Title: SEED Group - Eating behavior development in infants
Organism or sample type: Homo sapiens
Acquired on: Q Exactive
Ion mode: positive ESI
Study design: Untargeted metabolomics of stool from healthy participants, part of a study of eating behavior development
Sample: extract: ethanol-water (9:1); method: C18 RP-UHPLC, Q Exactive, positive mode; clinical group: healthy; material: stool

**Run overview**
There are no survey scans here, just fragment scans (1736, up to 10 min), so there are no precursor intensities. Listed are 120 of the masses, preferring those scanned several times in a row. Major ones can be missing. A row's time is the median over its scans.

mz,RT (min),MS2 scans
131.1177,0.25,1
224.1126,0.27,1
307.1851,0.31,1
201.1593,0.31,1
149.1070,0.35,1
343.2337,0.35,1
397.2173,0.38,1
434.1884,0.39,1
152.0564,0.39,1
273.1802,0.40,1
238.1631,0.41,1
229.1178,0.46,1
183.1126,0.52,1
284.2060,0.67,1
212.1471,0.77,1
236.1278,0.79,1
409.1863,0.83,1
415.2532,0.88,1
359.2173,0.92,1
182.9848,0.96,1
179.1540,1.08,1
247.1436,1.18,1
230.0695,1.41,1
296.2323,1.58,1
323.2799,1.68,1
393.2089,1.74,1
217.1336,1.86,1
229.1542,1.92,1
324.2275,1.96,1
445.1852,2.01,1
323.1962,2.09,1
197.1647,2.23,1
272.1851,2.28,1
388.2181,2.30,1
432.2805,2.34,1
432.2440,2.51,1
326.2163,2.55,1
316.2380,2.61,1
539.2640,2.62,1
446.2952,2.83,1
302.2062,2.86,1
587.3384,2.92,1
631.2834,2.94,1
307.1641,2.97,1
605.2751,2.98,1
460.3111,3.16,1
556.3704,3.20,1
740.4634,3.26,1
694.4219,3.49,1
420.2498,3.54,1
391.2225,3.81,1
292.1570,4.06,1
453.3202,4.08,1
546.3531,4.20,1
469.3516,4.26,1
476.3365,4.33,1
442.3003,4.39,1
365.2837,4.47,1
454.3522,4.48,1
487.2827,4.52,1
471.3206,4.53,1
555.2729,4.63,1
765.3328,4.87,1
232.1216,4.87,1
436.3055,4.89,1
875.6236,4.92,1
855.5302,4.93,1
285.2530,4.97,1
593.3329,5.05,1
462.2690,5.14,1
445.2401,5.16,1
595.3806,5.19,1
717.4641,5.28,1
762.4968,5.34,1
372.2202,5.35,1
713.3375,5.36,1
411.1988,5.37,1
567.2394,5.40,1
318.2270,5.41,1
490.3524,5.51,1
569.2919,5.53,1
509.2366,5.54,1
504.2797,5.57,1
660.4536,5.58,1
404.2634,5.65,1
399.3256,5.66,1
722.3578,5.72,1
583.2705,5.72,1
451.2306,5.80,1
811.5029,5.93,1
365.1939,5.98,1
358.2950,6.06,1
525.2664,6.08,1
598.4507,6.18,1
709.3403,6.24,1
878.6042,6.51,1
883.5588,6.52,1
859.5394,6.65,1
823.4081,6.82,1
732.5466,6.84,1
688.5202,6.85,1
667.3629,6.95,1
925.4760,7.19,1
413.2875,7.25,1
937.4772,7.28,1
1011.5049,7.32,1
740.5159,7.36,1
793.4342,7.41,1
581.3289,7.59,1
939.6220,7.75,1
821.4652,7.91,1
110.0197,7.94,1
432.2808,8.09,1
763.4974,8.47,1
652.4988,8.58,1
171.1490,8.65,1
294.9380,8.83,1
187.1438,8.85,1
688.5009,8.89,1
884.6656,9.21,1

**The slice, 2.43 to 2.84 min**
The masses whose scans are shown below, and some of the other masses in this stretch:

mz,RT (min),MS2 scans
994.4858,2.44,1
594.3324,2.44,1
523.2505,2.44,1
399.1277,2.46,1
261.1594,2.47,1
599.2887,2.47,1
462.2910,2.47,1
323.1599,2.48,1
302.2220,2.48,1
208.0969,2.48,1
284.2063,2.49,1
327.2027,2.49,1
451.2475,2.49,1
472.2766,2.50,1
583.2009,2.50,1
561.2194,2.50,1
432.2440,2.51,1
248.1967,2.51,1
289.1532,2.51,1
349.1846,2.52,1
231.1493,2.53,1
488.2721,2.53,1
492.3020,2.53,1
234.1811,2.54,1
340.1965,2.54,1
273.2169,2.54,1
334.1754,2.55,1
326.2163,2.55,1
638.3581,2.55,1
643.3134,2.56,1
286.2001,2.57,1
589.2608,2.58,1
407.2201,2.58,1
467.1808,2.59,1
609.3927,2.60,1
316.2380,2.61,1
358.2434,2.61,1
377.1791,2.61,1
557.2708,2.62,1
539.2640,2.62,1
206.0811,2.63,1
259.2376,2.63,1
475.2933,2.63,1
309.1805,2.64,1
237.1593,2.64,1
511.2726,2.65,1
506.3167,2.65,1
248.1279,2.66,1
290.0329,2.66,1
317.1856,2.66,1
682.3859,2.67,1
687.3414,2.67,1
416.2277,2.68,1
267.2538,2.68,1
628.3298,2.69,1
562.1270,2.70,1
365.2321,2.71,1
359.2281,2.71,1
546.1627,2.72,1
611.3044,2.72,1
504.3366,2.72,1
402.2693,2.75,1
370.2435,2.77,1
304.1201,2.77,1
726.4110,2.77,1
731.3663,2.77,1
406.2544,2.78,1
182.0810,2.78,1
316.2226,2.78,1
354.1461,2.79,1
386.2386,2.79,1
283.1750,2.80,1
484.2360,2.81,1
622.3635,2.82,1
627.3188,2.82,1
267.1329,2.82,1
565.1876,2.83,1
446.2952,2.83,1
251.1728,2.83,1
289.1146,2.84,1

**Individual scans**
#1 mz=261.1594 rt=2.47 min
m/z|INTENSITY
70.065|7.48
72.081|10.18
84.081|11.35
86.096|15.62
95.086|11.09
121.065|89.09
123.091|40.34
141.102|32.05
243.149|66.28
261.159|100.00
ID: Ion formula C15H21N2O2+; adduct and structure open. (p = 0.99).
Peak assignments: 70.065 = C4H8N+; 72.081 = C4H10N+; 84.081 = C5H10N+; 86.096 = C5H12N+; 95.086 = C7H11+; 121.065 = C8H9O+; 123.091 = C7H11N2+; 141.102 = C7H13N2O+; 243.149 = C15H19N2O+ loss of H2O; 261.159 = C15H21N2O2+ (precursor)

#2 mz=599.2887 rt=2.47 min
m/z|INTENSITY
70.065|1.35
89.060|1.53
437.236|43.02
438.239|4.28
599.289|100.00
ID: Likely formula C24H48O15 ([M+Na]+, ion C24H48NaO15+). (p = 0.92). Likely class: Organooxygen compounds. This ion alone may not settle the call.
Peak assignments: 437.236 = C18H38NaO10+; 599.289 = C24H48NaO15+ (precursor)

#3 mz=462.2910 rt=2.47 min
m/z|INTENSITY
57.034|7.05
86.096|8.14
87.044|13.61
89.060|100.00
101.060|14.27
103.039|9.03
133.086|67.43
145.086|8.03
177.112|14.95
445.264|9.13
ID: Ion formula C19H44NO11+; adduct and structure open. (p = 0.98).
Peak assignments: 57.034 = C3H5O+; 87.044 = C4H7O2+; 89.060 = C4H9O2+; 101.060 = C5H9O2+; 103.039 = C4H7O3+; 145.086 = C7H13O3+; 177.112 = C8H17O4+; 445.264 = C19H41O11+ loss of NH3

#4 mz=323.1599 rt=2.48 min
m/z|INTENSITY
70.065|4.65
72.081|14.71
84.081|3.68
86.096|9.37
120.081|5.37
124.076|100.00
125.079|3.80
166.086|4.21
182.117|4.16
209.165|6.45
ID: Ion formula C16H23N2O5+; adduct and structure open. (p = 0.98).
Peak assignments: 70.065 = C4H8N+; 72.081 = C4H10N+; 86.096 = C5H12N+; 120.081 = C8H10N+; 124.076 = C7H10NO+; 166.086 = C9H12NO2+; 182.117 = C10H16NO2+; 209.165 = C12H21N2O+

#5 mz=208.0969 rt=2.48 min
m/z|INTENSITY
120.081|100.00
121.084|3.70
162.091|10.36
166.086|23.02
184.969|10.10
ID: C11H13NO3, seen as [M+H]+. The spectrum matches N-acetylphenylalanine, CC(=O)NC(Cc1ccccc1)C(=O)O (MSI level 2). Compound class: Organic acids and derivatives / Carboxylic acids and derivatives.
Peak assignments: 120.081 = C8H10N+ phenylalanine immonium; 162.091 = C10H12NO+ loss of CH2O2; 166.086 = C9H12NO2+ loss of C2H2O

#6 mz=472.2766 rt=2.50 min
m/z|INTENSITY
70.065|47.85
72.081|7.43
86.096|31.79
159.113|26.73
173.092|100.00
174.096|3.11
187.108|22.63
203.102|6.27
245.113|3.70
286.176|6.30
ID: Likely formula C21H37N5O7 ([M+H]+, ion C21H38N5O7+). (p = 0.99).
Peak assignments: 70.065 = C4H8N+; 72.081 = C4H10N+; 86.096 = C5H12N+; 159.113 = C7H15N2O2+; 173.092 = C7H13N2O3+; 187.108 = C8H15N2O3+; 203.102 = C8H15N2O4+; 286.176 = C13H24N3O4+

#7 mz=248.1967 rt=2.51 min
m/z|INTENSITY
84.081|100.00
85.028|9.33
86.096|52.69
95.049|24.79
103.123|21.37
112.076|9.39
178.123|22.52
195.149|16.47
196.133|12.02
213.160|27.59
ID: Ion formula probably C11H26N3O3+. (p = 0.63).
Peak assignments: 84.081 = C5H10N+; 85.028 = C4H5O2+; 86.096 = C5H12N+; 95.049 = C6H7O+; 103.123 = C5H15N2+; 112.076 = C6H10NO+; 195.149 = C11H19N2O+ loss of 2 H2O + NH3; 213.160 = C11H21N2O2+ loss of H2O + NH3

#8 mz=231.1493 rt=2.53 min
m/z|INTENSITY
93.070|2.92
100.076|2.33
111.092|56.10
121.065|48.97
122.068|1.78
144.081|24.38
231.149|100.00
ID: Ion formula C14H19N2O+; adduct and structure open. (p = 0.99).
Peak assignments: 93.070 = C7H9+; 100.076 = C5H10NO+; 111.092 = C6H11N2+; 121.065 = C8H9O+; 144.081 = C10H10N+ loss of C4H9NO; 231.149 = C14H19N2O+ (precursor)

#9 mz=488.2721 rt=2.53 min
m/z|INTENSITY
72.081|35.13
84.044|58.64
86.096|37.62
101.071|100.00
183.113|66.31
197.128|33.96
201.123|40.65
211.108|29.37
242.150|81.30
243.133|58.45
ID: Likely formula C21H37N5O8 ([M+H]+, ion C21H38N5O8+). (p = 1.00).
Peak assignments: 72.081 = C4H10N+; 84.044 = C4H6NO+; 86.096 = C5H12N+; 101.071 = C4H9N2O+; 183.113 = C9H15N2O2+; 197.128 = C10H17N2O2+; 201.123 = C9H17N2O3+; 211.108 = C10H15N2O3+; 242.150 = C11H20N3O3+; 243.133 = C11H19N2O4+

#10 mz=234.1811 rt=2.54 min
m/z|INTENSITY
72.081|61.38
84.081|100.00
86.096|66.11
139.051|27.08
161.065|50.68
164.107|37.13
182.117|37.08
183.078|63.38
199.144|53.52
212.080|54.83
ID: Ion formula probably C10H24N3O3+. (p = 0.78).
Peak assignments: 72.081 = C4H10N+; 84.081 = C5H10N+; 86.096 = C5H12N+; 199.144 = C10H19N2O2+ loss of H2O + NH3

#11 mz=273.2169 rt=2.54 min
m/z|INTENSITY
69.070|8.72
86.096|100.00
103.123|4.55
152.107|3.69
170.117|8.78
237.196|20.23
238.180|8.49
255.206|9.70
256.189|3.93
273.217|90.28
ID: Likely formula C14H28N2O3 ([M+H]+, ion C14H29N2O3+). (p = 0.99). Likely class: Fatty Acyls.
Structure candidates for C14H28N2O3 [M+H]+, most likely first: NCCCCCNC(=O)CCCCCCCC(=O)O (in silico) 20%; something else 80%
Peak assignments: 69.070 = C5H9+; 86.096 = C5H12N+; 103.123 = C5H15N2+; 170.117 = C9H16NO2+; 237.196 = C14H25N2O+ loss of 2 H2O; 238.180 = C14H24NO2+ loss of H2O + NH3; 255.206 = C14H27N2O2+ loss of H2O; 273.217 = C14H29N2O3+ (precursor)

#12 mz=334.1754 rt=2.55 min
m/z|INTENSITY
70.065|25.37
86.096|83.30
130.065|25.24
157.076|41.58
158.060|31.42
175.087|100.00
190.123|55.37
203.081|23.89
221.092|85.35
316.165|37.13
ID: Likely formula C17H23N3O4 ([M+H]+, ion C17H24N3O4+). A better scan would help confirm this. (p = 0.89).
Structure candidates for C17H23N3O4 [M+H]+, most likely first: CC(C)CC(NC(=O)C(N)CC1C(=O)Nc2ccccc21)C(=O)O 19%; something else 81%
Peak assignments: 70.065 = C4H8N+; 86.096 = C5H12N+; 130.065 = C9H8N+; 157.076 = C10H9N2+; 158.060 = C10H8NO+; 175.087 = C10H11N2O+; 190.123 = C12H16NO+; 203.081 = C11H11N2O2+; 221.092 = C11H13N2O3+; 316.165 = C17H22N3O3+ loss of H2O

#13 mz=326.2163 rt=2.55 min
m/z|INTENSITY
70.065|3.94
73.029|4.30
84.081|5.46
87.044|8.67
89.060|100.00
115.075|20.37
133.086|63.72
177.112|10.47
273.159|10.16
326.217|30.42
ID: Likely formula C14H28O7 ([M+NH4]+, ion C14H32NO7+). (p = 0.92).
Structure candidates, most likely first: 21-Crown-7, C1COCCOCCOCCOCCOCCOCCO1 as [M+NH4]+ 45%; C=COCCOCCOCCOCCOCCOCCO as [M+NH4]+ 12%; 2-methyl-1,3,6,9,12,15,18-heptaoxacycloicosane, CC1OCCOCCOCCOCCOCCOCCO1 as [M+NH4]+ 7%; NCCOCCOCCOCCOCCOCCOCCO as [M+H]+ 3%; something else 33%
Peak assignments: 73.029 = C3H5O2+; 87.044 = C4H7O2+; 89.060 = C4H9O2+; 115.075 = C6H11O2+; 177.112 = C8H17O4+; 326.217 = C14H32NO7+ (precursor)

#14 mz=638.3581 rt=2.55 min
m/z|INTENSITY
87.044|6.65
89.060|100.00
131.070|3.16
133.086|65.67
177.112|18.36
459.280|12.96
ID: Likely formula C26H52O16 ([M+NH4]+, ion C26H56NO16+). (p = 0.97). Likely class: Organooxygen compounds.
Structure candidates for C26H52O16 [M+NH4]+, most likely first: OCCOCCOCCOCCOCCOCCOCCOCCOCCOCCOC1OC(CO)C(O)C(O)C1O (in silico) 18%; OCCOCCOCCOCCOCCOCCOCCOCCOCCOCCOCC1OC(O)C(O)C(O)C1O 4%; something else 78%
Peak assignments: 87.044 = C4H7O2+; 89.060 = C4H9O2+; 177.112 = C8H17O4+; 459.280 = C20H43O11+

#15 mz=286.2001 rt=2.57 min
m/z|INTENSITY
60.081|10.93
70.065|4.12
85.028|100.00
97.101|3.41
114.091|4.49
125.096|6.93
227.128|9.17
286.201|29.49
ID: Ion formula C15H28NO4+; adduct and structure open. (p = 1.00). Likely class: Fatty Acyls.
Peak assignments: 60.081 = C3H10N+; 70.065 = C4H8N+; 85.028 = C4H5O2+; 114.091 = C6H12NO+; 125.096 = C8H13O+; 227.128 = C12H19O4+ loss of C3H9N; 286.201 = C15H28NO4+ (precursor)

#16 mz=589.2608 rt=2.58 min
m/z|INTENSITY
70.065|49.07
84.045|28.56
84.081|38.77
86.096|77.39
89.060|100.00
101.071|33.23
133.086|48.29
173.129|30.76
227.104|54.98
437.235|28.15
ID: By mass alone: 173.129 C8H17N2O2+, 101.071 C4H9N2O+, 89.060 C4H9O2+, 86.096 C5H12N+, 84.081 C5H10N+, 84.045 C4H6NO+, 70.065 C4H8N+. Formula candidates: C27H37N6O9+ 0.39.

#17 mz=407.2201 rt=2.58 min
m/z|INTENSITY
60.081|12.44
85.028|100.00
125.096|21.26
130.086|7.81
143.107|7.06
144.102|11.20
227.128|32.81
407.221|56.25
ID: Likely formula C18H34N2O6S ([M+H]+, ion C18H35N2O6S+). (p = 0.92).
Structure candidates for C18H34N2O6S [M+H]+, most likely first: CCCCCC(CC(=O)OC(CC(=O)[O-])C[N+](C)(C)C)SCC(N)C(=O)O (in silico) 19%; something else 81%
Peak assignments: 60.081 = C3H10N+; 85.028 = C4H5O2+; 125.096 = C8H13O+; 130.086 = C6H12NO2+; 143.107 = C8H15O2+; 144.102 = C7H14NO2+; 227.128 = C12H19O4+; 407.221 = C18H35N2O6S+ (precursor)

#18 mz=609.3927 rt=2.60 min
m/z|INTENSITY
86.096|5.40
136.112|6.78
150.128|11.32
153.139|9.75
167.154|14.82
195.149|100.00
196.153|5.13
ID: By mass alone: 167.154 C10H19N2+, 153.139 C9H17N2+, 150.128 C10H16N+, 136.112 C9H14N+, 86.096 C5H12N+. Formula candidates: C33H57N2O6S+ 0.11.

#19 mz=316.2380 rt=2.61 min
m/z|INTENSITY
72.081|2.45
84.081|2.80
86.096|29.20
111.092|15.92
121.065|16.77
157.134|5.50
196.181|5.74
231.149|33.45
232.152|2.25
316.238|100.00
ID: Ion formula probably C19H30N3O+. (p = 0.87).
Peak assignments: 72.081 = C4H10N+; 84.081 = C5H10N+; 86.096 = C5H12N+; 111.092 = C6H11N2+; 121.065 = C8H9O+; 157.134 = C8H17N2O+; 196.181 = C11H22N3+; 231.149 = C14H19N2O+ loss of C5H11N; 316.238 = C19H30N3O+ (precursor)

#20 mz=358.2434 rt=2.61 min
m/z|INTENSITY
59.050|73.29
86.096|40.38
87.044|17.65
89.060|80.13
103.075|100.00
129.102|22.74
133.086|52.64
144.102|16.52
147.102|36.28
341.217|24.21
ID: Ion formula C15H36NO8+; adduct and structure open. (p = 1.00). Likely class: Organooxygen compounds.
Peak assignments: 59.050 = C3H7O+; 87.044 = C4H7O2+; 89.060 = C4H9O2+; 103.075 = C5H11O2+; 147.102 = C7H15O3+; 341.217 = C15H33O8+ loss of NH3

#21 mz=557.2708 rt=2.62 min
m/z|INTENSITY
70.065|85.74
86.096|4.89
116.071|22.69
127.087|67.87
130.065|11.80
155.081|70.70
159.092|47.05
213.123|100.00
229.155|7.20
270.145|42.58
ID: Ion formula C27H37N6O7+; adduct and structure open. (p = 0.99). Likely class: Polypeptides.
Peak assignments: 70.065 = C4H8N+; 86.096 = C5H12N+; 116.071 = C5H10NO2+; 127.087 = C6H11N2O+; 130.065 = C9H8N+; 155.081 = C7H11N2O2+; 159.092 = C10H11N2+; 213.123 = C10H17N2O3+; 229.155 = C11H21N2O3+; 270.145 = C12H20N3O4+

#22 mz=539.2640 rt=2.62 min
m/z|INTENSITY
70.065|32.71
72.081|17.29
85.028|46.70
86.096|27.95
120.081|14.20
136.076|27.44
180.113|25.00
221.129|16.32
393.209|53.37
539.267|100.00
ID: By mass alone: 136.076 C8H10NO+, 120.081 C8H10N+, 86.096 C5H12N+, 85.028 C4H5O2+, 72.081 C4H10N+, 70.065 C4H8N+.

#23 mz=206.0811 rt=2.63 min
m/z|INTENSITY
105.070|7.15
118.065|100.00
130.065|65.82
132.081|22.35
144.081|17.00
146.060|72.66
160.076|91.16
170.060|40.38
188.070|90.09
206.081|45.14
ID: C11H11NO3, seen as [M+H]+. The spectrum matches Indolelactic acid, O=C(O)C(O)Cc1c[nH]c2ccccc12 (MSI level 2). Belongs to Indoles and derivatives.
Peak assignments: 118.065 = C8H8N+ (piece *c1c[nH]c2ccccc12); 130.065 = C9H8N+ indolylmethyl (quinolinium); 132.081 = C9H10N+ (piece *Cc1c[nH]c2ccccc12); 144.081 = C10H10N+ loss of CH2O3; 146.060 = C9H8NO+ loss of C2H4O2; 160.076 = C10H10NO+ loss of CH2O2; 170.060 = C11H8NO+ loss of 2 H2O; 188.070 = C11H10NO2+ loss of H2O; 206.081 = C11H12NO3+ (precursor)

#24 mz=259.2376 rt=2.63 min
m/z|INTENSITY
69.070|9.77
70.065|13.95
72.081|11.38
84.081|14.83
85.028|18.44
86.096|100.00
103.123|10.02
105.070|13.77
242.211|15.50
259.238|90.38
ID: Likely formula C14H30N2O2 ([M+H]+, ion C14H31N2O2+). (p = 0.83). Likely class: Fatty Acyls.
Peak assignments: 69.070 = C5H9+; 70.065 = C4H8N+; 72.081 = C4H10N+; 84.081 = C5H10N+; 85.028 = C4H5O2+; 86.096 = C5H12N+; 103.123 = C5H15N2+; 105.070 = C8H9+; 242.211 = C14H28NO2+ loss of NH3; 259.238 = C14H31N2O2+ (precursor)

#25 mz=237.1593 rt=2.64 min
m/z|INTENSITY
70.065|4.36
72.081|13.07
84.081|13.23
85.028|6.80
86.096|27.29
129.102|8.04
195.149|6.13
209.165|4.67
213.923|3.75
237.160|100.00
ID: Ion formula probably C13H21N2O2+. The call may need more than this one scan. (p = 0.82).
Structure candidates for C13H20N2O2 [M+H]+, most likely first: NCCCCCNC(=O)C(O)c1ccccc1 (in silico) 12%; something else 88%
Peak assignments: 70.065 = C4H8N+; 72.081 = C4H10N+; 84.081 = C5H10N+; 85.028 = C4H5O2+; 86.096 = C5H12N+; 129.102 = C6H13N2O+; 195.149 = C11H19N2O+ loss of C2H2O; 209.165 = C12H21N2O+ loss of CO; 237.160 = C13H21N2O2+ (precursor)

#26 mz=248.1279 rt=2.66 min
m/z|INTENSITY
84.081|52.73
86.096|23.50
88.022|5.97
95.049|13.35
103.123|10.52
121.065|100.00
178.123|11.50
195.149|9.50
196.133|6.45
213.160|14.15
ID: Likely formula C14H17NO3 ([M+H]+, ion C14H18NO3+). (p = 0.84).
Peak assignments: 84.081 = C5H10N+; 86.096 = C5H12N+; 95.049 = C6H7O+; 121.065 = C8H9O+; 178.123 = C11H16NO+ loss of C3H2O2

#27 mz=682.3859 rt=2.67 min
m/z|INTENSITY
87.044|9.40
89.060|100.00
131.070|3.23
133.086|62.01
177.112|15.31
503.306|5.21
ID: Likely formula C28H56O17 ([M+NH4]+, ion C28H60NO17+). (p = 0.94). Likely class: Organooxygen compounds.
Structure candidates for C28H56O17 [M+NH4]+, most likely first: OCCOCCOCCOCCOCCOCCOCCOCCOCCOCCOCCOC1OC(CO)C(O)C(O)C1O (in silico) 16%; something else 84%
Peak assignments: 87.044 = C4H7O2+; 89.060 = C4H9O2+; 177.112 = C8H17O4+; 503.306 = C22H47O12+

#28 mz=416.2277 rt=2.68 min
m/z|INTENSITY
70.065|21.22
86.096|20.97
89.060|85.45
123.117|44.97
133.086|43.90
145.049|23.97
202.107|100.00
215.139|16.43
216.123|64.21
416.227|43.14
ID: Likely formula C20H33NO8 ([M+H]+, ion C20H34NO8+). (p = 0.92).
Peak assignments: 70.065 = C4H8N+; 86.096 = C5H12N+; 89.060 = C4H9O2+; 123.117 = C9H15+; 145.049 = C6H9O4+; 202.107 = C9H16NO4+; 216.123 = C10H18NO4+; 416.227 = C20H34NO8+ (precursor)

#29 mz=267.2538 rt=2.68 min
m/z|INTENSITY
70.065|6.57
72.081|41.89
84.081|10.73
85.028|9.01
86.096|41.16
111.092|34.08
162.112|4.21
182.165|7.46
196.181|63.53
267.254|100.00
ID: Ion formula probably C15H31N4+. (p = 0.78).
Peak assignments: 70.065 = C4H8N+; 72.081 = C4H10N+; 84.081 = C5H10N+; 86.096 = C5H12N+; 111.092 = C6H11N2+; 182.165 = C10H20N3+ loss of C5H11N; 196.181 = C11H22N3+ loss of C4H9N; 267.254 = C15H31N4+ (precursor)

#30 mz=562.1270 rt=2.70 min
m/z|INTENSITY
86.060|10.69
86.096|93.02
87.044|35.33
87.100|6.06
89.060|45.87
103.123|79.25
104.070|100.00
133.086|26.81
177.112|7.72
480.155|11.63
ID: By mass alone: 104.070 C4H10NO2+, 103.123 C5H15N2+, 89.060 C4H9O2+, 87.044 C4H7O2+, 86.096 C5H12N+, 86.060 C4H8NO+. Formula candidates: C28H24N3O8S+ 0.22.

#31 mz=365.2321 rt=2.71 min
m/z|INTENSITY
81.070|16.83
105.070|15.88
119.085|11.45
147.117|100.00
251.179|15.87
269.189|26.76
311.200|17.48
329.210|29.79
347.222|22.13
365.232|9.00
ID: Ion formula C21H33O5+; adduct and structure open. (p = 1.00).
Peak assignments: 81.070 = C6H9+; 105.070 = C8H9+; 119.085 = C9H11+; 147.117 = C11H15+; 251.179 = C19H23+; 269.189 = C19H25O+; 311.200 = C21H27O2+ loss of 3 H2O; 329.210 = C21H29O3+ loss of 2 H2O; 347.222 = C21H31O4+ loss of H2O; 365.232 = C21H33O5+ (precursor)

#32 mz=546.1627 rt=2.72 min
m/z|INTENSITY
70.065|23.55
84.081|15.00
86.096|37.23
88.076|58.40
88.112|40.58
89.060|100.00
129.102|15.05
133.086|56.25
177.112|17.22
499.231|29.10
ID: Ion formula probably C22H29N5NaO8S+. This ion alone may not settle the call. (p = 0.67).
Peak assignments: 70.065 = C4H8N+; 84.081 = C5H10N+; 86.096 = C5H12N+; 88.076 = C4H10NO+; 88.112 = C5H14N+; 89.060 = C4H9O2+; 129.102 = C6H13N2O+; 177.112 = C8H17O4+

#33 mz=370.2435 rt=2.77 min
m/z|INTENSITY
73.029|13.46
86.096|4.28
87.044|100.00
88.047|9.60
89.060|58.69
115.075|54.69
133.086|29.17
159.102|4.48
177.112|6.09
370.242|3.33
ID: Likely formula C16H32O8 ([M+NH4]+, ion C16H36NO8+). (p = 0.99).
Peak assignments: 73.029 = C3H5O2+; 87.044 = C4H7O2+; 89.060 = C4H9O2+; 115.075 = C6H11O2+; 159.102 = C8H15O3+; 177.112 = C8H17O4+; 370.242 = C16H36NO8+ (precursor)

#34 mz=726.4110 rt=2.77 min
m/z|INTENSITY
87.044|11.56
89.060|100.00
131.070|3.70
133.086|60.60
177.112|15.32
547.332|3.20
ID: Likely formula C30H60O18 ([M+NH4]+, ion C30H64NO18+). (p = 0.91). Likely class: Organooxygen compounds.
Structure candidates for C30H60O18 [M+NH4]+, most likely first: OCCOCCOCCOCCOCCOCCOCCOCCOCCOCCOCCOCCOC1OC(CO)C(O)C(O)C1O (in silico) 18%; something else 82%
Peak assignments: 87.044 = C4H7O2+; 89.060 = C4H9O2+; 177.112 = C8H17O4+

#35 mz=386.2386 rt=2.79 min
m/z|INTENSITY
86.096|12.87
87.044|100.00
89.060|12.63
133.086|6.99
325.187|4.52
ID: Likely formula C16H32O9 ([M+NH4]+, ion C16H36NO9+). (p = 0.97).
Structure candidates for C16H32O9 [M+NH4]+, most likely first: CC(=O)OCCOCCOCCOCCOCCOCCOCCO (in silico) 7%; COC(=O)CCOCCOCCOCCOCCOCCOCCO 3%; something else 90%
Peak assignments: 87.044 = C4H7O2+; 89.060 = C4H9O2+; 325.187 = C14H29O8+ loss of C2H7NO

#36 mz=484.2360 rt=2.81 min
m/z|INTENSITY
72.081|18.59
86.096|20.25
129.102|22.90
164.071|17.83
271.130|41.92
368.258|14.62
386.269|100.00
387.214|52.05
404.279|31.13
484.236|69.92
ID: Ion formula probably C24H38NO7S+. (p = 0.57).
Peak assignments: 72.081 = C4H10N+; 86.096 = C5H12N+; 164.071 = C9H10NO2+; 386.269 = C24H36NO3+ loss of H2O4S; 404.279 = C24H38NO4+ loss of SO3; 484.236 = C24H38NO7S+ (precursor)

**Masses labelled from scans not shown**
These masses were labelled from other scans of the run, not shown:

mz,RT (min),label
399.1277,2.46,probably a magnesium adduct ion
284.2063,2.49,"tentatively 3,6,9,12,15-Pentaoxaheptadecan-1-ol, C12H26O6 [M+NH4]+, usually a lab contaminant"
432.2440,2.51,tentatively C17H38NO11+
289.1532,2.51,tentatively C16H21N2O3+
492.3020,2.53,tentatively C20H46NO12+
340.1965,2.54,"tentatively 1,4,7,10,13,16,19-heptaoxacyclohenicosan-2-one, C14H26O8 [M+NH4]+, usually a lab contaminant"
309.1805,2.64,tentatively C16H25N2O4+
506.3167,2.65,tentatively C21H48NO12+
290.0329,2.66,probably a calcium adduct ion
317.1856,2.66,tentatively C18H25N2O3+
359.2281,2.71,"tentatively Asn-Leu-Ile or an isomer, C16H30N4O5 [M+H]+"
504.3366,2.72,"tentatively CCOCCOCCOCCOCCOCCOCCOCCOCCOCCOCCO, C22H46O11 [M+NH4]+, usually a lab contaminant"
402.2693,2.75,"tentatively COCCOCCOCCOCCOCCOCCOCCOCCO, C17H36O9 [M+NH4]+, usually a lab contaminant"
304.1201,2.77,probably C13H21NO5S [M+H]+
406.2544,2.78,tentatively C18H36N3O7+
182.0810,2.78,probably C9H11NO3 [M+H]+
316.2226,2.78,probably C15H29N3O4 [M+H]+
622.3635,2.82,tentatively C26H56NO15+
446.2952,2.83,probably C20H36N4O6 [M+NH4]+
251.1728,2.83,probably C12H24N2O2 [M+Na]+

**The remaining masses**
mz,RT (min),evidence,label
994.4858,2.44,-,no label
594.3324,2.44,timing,"probably [M+NH4]+ of the molecule that gives 599.2887 (C24H48O15), in a PEG-type series, so probably a contaminant"
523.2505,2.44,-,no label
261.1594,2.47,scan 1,C15H21N2O2+
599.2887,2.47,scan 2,"probably C24H48O15 [M+Na]+, in a PEG-type series, so probably a contaminant"
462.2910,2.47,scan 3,C19H44NO11+
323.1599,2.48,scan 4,C16H23N2O5+
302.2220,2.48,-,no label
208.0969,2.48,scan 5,"putatively N-acetylphenylalanine, C11H13NO3 [M+H]+"
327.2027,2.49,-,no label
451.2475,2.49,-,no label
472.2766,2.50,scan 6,probably C21H37N5O7 [M+H]+
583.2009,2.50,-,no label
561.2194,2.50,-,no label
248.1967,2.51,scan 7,tentatively C11H26N3O3+
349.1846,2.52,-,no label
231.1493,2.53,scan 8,C14H19N2O+
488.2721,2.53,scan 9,probably C21H37N5O8 [M+H]+
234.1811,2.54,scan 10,tentatively C10H24N3O3+
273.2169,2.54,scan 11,probably C14H28N2O3 [M+H]+
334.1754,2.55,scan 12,probably C17H23N3O4 [M+H]+
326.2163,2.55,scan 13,probably C14H28O7 [M+NH4]+
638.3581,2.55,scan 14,probably C26H52O16 [M+NH4]+
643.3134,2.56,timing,probably [M+Na]+ of the molecule that gives 638.3581 (C26H52O16)
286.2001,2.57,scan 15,C15H28NO4+
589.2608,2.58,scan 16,no label
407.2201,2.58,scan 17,probably C18H34N2O6S [M+H]+
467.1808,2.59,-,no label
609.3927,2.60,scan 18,no label
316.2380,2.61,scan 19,tentatively C19H30N3O+
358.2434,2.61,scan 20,C15H36NO8+
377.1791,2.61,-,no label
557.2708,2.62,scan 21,C27H37N6O7+
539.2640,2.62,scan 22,no label
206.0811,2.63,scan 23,"putatively Indolelactic acid, C11H11NO3 [M+H]+"
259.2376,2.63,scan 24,probably C14H30N2O2 [M+H]+
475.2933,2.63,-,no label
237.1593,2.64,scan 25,tentatively C13H21N2O2+
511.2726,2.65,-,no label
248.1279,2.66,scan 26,probably C14H17NO3 [M+H]+
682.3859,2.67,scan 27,probably C28H56O17 [M+NH4]+
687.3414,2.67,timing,probably [M+Na]+ of the molecule that gives 682.3859 (C28H56O17)
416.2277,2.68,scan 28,probably C20H33NO8 [M+H]+
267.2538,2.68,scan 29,tentatively C15H31N4+
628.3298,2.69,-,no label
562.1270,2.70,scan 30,no label
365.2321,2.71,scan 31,C21H33O5+
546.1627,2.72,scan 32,tentatively C22H29N5NaO8S+
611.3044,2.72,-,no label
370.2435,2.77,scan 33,probably C16H32O8 [M+NH4]+
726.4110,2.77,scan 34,probably C30H60O18 [M+NH4]+
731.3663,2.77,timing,probably [M+Na]+ of the molecule that gives 726.4110 (C30H60O18)
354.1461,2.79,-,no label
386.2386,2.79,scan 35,probably C16H32O9 [M+NH4]+
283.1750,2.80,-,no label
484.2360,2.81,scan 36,tentatively C24H38NO7S+
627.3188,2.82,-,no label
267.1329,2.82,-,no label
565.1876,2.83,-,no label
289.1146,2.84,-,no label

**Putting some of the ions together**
- At 2.47 min, 2 masses probably come from one molecule, C24H48O15, in a PEG-type series, so probably a contaminant: 599.2887 [M+Na]+ and 594.3324 [M+NH4]+.
- At 2.55 min, 2 masses probably come from one molecule, C26H52O16: 638.3581 [M+NH4]+ and 643.3134 [M+Na]+.
- At 2.67 min, 2 masses probably come from one molecule, C28H56O17: 682.3859 [M+NH4]+ and 687.3414 [M+Na]+.
- At 2.77 min, 2 masses probably come from one molecule, C30H60O18: 726.4110 [M+NH4]+ and 731.3663 [M+Na]+.